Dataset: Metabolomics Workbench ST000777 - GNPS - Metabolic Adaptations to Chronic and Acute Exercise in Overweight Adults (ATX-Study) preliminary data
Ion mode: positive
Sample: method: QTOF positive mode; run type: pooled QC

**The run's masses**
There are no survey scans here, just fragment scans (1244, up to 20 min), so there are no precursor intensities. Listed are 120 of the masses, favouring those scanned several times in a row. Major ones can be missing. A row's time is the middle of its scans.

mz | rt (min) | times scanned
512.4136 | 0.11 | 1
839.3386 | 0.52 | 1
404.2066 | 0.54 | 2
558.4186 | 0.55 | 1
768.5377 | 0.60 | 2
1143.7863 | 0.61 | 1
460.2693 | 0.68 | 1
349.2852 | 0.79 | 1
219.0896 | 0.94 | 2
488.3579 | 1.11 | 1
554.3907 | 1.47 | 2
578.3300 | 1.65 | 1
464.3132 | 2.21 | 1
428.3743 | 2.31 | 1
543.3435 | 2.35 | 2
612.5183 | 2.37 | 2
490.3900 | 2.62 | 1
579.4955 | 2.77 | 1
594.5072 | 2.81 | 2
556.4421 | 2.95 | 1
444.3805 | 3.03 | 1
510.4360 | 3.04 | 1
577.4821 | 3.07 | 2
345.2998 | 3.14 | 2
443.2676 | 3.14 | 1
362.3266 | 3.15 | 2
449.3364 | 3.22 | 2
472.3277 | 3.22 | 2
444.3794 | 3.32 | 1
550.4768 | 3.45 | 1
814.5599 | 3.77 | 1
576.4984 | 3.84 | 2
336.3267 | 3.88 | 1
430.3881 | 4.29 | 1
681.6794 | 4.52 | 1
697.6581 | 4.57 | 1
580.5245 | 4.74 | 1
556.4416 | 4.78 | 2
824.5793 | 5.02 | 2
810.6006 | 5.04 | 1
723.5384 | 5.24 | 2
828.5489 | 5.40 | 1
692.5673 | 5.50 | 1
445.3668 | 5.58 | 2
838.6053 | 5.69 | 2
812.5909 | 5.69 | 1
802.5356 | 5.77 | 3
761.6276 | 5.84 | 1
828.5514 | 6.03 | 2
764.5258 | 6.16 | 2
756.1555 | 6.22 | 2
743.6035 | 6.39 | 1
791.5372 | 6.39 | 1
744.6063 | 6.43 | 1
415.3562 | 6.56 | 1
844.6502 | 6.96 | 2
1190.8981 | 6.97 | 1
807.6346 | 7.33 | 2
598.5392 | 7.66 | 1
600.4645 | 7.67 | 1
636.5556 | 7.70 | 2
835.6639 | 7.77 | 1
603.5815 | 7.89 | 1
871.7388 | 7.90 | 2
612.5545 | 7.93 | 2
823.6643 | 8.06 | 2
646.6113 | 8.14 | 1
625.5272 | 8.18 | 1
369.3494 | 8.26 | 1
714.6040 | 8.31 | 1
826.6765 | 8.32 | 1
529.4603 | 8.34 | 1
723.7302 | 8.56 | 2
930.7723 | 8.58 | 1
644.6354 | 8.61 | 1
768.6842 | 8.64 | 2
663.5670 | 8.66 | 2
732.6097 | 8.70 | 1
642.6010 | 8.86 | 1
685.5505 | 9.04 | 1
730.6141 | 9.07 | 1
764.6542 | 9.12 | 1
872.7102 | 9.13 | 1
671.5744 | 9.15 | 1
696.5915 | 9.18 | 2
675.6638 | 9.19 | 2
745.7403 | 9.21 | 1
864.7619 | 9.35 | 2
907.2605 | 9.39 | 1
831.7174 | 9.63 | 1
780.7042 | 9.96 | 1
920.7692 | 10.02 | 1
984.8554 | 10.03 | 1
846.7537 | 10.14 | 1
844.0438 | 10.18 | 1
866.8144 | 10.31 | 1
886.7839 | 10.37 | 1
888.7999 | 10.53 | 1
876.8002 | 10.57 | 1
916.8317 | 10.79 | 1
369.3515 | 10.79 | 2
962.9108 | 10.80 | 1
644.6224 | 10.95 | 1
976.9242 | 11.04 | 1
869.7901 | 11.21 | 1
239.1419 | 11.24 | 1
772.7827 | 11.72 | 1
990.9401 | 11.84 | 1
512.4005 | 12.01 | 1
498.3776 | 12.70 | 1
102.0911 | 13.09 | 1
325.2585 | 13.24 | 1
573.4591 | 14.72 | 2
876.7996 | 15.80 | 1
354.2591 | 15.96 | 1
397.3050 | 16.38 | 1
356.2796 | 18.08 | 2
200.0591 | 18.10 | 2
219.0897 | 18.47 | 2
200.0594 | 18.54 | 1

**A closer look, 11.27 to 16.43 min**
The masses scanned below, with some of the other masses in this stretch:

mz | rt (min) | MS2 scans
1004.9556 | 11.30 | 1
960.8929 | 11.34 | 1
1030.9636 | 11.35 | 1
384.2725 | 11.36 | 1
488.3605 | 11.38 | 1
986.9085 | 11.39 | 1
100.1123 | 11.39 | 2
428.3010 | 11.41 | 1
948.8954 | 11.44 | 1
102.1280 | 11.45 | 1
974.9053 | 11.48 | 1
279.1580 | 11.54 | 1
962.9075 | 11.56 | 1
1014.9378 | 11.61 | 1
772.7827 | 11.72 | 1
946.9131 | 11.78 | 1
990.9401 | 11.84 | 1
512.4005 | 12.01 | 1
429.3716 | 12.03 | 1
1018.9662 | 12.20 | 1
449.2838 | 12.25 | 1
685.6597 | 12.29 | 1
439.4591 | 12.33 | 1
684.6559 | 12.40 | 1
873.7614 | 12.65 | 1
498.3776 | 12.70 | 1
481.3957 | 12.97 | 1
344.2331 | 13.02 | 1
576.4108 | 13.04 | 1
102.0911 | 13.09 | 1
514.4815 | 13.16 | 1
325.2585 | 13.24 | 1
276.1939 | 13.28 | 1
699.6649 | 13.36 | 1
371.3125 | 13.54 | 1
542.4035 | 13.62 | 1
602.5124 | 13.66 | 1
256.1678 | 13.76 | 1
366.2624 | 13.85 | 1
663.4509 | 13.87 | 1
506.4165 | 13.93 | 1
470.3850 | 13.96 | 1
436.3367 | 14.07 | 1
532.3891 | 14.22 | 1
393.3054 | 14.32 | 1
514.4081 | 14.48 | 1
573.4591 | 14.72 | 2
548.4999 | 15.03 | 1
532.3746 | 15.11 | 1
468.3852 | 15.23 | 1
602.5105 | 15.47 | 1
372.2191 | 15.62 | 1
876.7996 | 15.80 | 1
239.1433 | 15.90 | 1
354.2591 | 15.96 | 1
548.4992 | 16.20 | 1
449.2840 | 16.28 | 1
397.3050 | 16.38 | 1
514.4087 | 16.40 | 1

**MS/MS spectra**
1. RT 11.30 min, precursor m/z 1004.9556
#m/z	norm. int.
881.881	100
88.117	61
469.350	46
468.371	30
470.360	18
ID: Tentative composition C64H126NO6+. Confidence 0.84.
Assigned peaks:
  468.371 = C27H50NO5+

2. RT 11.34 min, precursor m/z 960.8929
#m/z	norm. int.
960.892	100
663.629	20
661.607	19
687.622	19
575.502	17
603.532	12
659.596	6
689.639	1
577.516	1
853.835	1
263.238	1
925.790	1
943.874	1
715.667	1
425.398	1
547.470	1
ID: [M+NH4]+ of TG 58:2, C61H114O6 (rule-based lipid annotation).
Assigned peaks:
  263.238 = C18H31O+
  575.502 = C37H67O4+
  659.596 = C43H79O4+
  663.629 = C43H83O4+
  853.835 = C58H109O3+ loss of C3H9NO3
  960.892 = precursor

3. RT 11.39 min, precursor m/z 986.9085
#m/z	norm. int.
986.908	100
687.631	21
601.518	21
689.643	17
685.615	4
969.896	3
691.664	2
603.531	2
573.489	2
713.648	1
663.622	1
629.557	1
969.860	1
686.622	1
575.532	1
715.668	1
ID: triacylglycerol; TG 60:3; C63H116O6; [M+NH4]+.
Assigned peaks:
  573.489 = C37H65O4+
  601.518 = C39H69O4+
  685.615 = C45H81O4+
  687.631 = C45H83O4+
  689.643 = C45H85O4+
  691.664 = C45H87O4+
  713.648 = C47H85O4+
  986.908 = precursor

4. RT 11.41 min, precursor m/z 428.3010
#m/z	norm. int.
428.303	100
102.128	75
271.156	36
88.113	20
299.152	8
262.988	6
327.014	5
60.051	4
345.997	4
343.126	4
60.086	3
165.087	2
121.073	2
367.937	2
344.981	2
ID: Low-mass fragments fit 102.128 C6H16N+, 88.113 C5H14N+. Formula candidates: C23H42NO6+, score 0.38.

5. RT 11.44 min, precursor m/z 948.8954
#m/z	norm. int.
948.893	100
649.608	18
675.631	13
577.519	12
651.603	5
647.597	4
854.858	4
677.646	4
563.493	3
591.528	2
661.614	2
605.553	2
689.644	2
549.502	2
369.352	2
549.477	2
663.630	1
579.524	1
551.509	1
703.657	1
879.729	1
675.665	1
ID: Ion formula C60H118NO6+; adduct and structure open. Confidence 0.99. Likely class: Glycerolipids.
Assigned peaks:
  369.352 = C27H45+
  563.493 = C35H65NO4+•
  577.519 = C37H69O4+
  605.553 = C39H73O4+
  647.597 = C42H79O4+
  661.614 = C43H81O4+
  663.630 = C43H83O4+
  675.631 = C44H83O4+
  675.665 = C45H87O3+
  677.646 = C44H85O4+
  689.644 = C45H85O4+
  854.858 = C54H112NO5+ loss of C6H6O
  948.893 = precursor

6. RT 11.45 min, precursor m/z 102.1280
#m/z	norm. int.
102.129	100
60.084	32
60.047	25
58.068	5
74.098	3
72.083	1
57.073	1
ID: Tentative composition C6H16N+.

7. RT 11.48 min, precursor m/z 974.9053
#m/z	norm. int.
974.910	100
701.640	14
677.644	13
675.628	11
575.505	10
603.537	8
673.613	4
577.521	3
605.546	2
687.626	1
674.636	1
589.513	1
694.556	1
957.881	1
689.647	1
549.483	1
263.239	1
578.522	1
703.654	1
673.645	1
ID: Lipid: TG 59:2 (C62H116O6, [M+NH4]+).
Assigned peaks:
  575.505 = C37H67O4+
  577.521 = C37H69O4+
  603.537 = C39H71O4+
  673.613 = C44H81O4+
  675.628 = C44H83O4+
  677.644 = C44H85O4+
  689.647 = C45H85O4+
  974.910 = precursor

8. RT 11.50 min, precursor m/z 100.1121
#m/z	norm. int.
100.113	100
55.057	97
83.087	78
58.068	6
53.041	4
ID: Ion formula C6H14N+; adduct and structure open.

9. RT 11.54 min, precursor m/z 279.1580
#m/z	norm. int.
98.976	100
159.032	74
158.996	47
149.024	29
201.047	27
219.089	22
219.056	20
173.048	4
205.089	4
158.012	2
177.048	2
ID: Reads as calcium adduct ion (CaC10H27N2O4+). Confidence 0.73.

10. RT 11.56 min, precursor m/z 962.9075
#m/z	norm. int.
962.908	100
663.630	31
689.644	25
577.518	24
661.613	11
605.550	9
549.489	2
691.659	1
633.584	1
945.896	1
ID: [M+NH4]+ of TG 58:1, C61H116O6 (rule-based lipid annotation).
Assigned peaks:
  549.489 = C35H65O4+
  577.518 = C37H69O4+
  605.550 = C39H73O4+
  661.613 = C43H81O4+
  663.630 = C43H83O4+
  689.644 = C45H85O4+
  691.659 = C45H87O4+
  962.908 = precursor

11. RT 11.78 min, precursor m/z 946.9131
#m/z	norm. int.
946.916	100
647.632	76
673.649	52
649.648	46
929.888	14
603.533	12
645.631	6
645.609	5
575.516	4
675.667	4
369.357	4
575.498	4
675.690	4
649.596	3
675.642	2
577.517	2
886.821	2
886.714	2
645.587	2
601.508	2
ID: Tentative composition C61H120NO5+. Another ion of the same compound would help confirm this. Confidence 0.82.
Assigned peaks:
  649.648 = C43H85O3+
  673.649 = C45H85O3+
  675.667 = C45H87O3+
  929.888 = C61H117O5+ loss of NH3
  946.916 = precursor

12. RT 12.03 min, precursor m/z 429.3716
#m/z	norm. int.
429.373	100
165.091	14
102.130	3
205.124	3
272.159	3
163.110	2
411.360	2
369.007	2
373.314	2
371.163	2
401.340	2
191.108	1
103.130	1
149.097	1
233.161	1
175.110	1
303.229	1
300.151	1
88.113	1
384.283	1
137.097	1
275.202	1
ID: Ion formula C29H49O2+; adduct and structure open.

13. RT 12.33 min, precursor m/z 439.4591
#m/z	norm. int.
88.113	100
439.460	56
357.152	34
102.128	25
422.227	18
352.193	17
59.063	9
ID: Low-mass fragments fit 102.128 C6H16N+, 88.113 C5H14N+.

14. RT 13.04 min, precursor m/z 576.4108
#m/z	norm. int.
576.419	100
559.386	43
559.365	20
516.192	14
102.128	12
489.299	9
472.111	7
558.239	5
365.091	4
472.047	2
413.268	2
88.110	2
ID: Neutral losses: NH3 to 559.386. Low-mass fragments fit 102.128 C6H16N+.

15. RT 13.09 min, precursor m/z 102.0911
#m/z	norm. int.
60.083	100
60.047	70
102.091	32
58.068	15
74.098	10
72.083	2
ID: Tentative composition C5H12NO+.

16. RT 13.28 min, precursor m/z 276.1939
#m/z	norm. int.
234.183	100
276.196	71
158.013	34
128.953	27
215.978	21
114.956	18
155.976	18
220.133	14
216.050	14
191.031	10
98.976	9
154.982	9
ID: Neutral losses: C2H2O to 234.183, C4H8 to 220.133.

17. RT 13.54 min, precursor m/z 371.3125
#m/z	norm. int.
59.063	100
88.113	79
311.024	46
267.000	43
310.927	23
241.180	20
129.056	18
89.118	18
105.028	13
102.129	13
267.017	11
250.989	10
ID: Low-mass fragments fit 129.056 C6H9O3+, 102.129 C6H16N+, 88.113 C5H14N+.

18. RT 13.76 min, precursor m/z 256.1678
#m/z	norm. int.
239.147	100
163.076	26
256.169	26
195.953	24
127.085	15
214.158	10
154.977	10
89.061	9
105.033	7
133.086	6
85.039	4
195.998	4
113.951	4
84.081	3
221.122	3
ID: Low-mass fragments fit 133.086 C6H13O3+, 89.061 C4H9O2+.

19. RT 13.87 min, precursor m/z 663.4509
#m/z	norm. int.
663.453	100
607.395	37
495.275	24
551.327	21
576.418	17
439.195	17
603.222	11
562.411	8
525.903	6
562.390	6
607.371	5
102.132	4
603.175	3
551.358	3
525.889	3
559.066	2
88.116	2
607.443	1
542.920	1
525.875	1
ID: Ion formula C42H64O4P+; adduct and structure open. A better scan would help confirm this.

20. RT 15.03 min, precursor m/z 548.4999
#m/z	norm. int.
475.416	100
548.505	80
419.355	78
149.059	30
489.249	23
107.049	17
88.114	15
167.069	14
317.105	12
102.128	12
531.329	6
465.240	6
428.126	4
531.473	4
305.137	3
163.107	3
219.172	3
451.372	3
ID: Low-mass fragments fit 102.128 C6H16N+. Formula candidates: C35H66NO3+, score 0.41.

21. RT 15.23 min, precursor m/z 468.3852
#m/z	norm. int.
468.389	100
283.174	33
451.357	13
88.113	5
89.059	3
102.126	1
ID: Low-mass fragments fit 89.059 C4H9O2+, 88.113 C5H14N+.

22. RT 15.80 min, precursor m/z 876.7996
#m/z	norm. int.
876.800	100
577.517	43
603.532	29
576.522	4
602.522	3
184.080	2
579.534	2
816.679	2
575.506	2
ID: Lipid: TG 52:2 (C55H102O6, [M+NH4]+).
Assigned peaks:
  576.522 = C33H70NO6+
  579.534 = C37H71O4+
  876.800 = precursor

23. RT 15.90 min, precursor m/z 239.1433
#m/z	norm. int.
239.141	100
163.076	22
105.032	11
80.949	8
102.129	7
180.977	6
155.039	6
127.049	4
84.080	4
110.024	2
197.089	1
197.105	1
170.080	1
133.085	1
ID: No annotation.

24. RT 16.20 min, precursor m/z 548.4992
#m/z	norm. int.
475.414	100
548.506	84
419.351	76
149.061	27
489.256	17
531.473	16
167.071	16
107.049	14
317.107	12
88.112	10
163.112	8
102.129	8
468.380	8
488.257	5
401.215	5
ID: Likely Irganox 1076, CCCCCCCCCCCCCCCCCCOC(=O)CCc1cc(C(C)(C)C)c(O)c(C(C)(C)C)c1 or a close isomer (C35H62O3, [M+NH4]+). Confidence 0.85.
Assigned peaks:
  107.049 = C7H7O+
  149.061 = C9H9O2+
  163.112 = C11H15O+
  167.071 = C9H11O3+
  419.351 = C27H47O3+ loss of C8H19N
  475.414 = C31H55O3+ loss of C4H11N
  548.506 = precursor
Possible structures for C35H62O3 [M+NH4]+ (probability):
  Irganox 1076, CCCCCCCCCCCCCCCCCCOC(=O)CCc1cc(C(C)(C)C)c(O)c(C(C)(C)C)c1 38%
  octadecyl 3-(2,3-ditert-butyl-4-hydroxyphenyl)propanoate, CCCCCCCCCCCCCCCCCCOC(=O)CCc1ccc(O)c(C(C)(C)C)c1C(C)(C)C 3%
  none of these 59%

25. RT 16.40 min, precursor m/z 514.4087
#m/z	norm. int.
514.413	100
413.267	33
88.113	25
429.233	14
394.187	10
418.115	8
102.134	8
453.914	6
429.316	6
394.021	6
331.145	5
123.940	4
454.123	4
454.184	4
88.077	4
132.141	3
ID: Low-mass fragments fit 88.113 C5H14N+, 88.077 C4H10NO+.

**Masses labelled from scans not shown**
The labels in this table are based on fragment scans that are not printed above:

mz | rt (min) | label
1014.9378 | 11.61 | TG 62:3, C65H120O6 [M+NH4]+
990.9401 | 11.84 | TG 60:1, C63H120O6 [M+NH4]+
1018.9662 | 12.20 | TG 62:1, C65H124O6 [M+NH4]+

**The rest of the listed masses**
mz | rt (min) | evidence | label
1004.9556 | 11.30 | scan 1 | tentatively C64H126NO6+
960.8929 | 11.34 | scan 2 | TG 58:2, C61H114O6 [M+NH4]+
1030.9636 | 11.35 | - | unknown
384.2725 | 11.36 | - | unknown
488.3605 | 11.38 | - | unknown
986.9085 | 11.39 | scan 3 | TG 60:3, C63H116O6 [M+NH4]+
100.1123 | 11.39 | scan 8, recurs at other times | probably C6H14N+ (perhaps background, or a peak's tail)
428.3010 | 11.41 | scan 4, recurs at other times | unknown (perhaps background, or a peak's tail)
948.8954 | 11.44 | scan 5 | C60H118NO6+
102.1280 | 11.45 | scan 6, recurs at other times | tentatively C6H16N+ (perhaps background, or a peak's tail)
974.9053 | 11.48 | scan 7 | TG 59:2, C62H116O6 [M+NH4]+
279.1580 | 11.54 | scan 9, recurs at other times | probably a calcium adduct ion (perhaps background, or a peak's tail)
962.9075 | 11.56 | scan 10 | TG 58:1, C61H116O6 [M+NH4]+
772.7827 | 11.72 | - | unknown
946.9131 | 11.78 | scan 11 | tentatively C61H120NO5+
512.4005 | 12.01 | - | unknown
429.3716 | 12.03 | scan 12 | probably C29H49O2+
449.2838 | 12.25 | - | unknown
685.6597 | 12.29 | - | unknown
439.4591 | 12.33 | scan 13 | unknown
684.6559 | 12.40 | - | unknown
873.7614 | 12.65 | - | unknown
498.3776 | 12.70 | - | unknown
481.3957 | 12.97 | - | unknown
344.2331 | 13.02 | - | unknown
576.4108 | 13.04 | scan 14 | unknown
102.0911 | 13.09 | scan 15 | tentatively C5H12NO+
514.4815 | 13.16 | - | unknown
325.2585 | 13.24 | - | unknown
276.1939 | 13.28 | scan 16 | unknown
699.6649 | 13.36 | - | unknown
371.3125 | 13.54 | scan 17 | unknown
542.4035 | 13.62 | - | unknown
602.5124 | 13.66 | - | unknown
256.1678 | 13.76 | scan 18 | unknown
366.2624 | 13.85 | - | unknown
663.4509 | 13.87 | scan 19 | probably C42H64O4P+
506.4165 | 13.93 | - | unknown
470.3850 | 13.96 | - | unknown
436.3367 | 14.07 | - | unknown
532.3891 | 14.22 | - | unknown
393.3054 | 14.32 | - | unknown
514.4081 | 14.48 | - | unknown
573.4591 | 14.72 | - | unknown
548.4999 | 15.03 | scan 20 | unknown
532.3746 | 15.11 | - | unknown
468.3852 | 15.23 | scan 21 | unknown
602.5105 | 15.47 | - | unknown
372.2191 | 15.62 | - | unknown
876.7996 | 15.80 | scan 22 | TG 52:2, C55H102O6 [M+NH4]+
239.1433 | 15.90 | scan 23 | unknown
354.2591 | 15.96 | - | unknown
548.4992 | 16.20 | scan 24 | likely Irganox 1076 or an isomer, C35H62O3 [M+NH4]+, usually a lab contaminant
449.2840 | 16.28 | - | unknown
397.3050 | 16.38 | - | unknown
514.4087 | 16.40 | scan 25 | unknown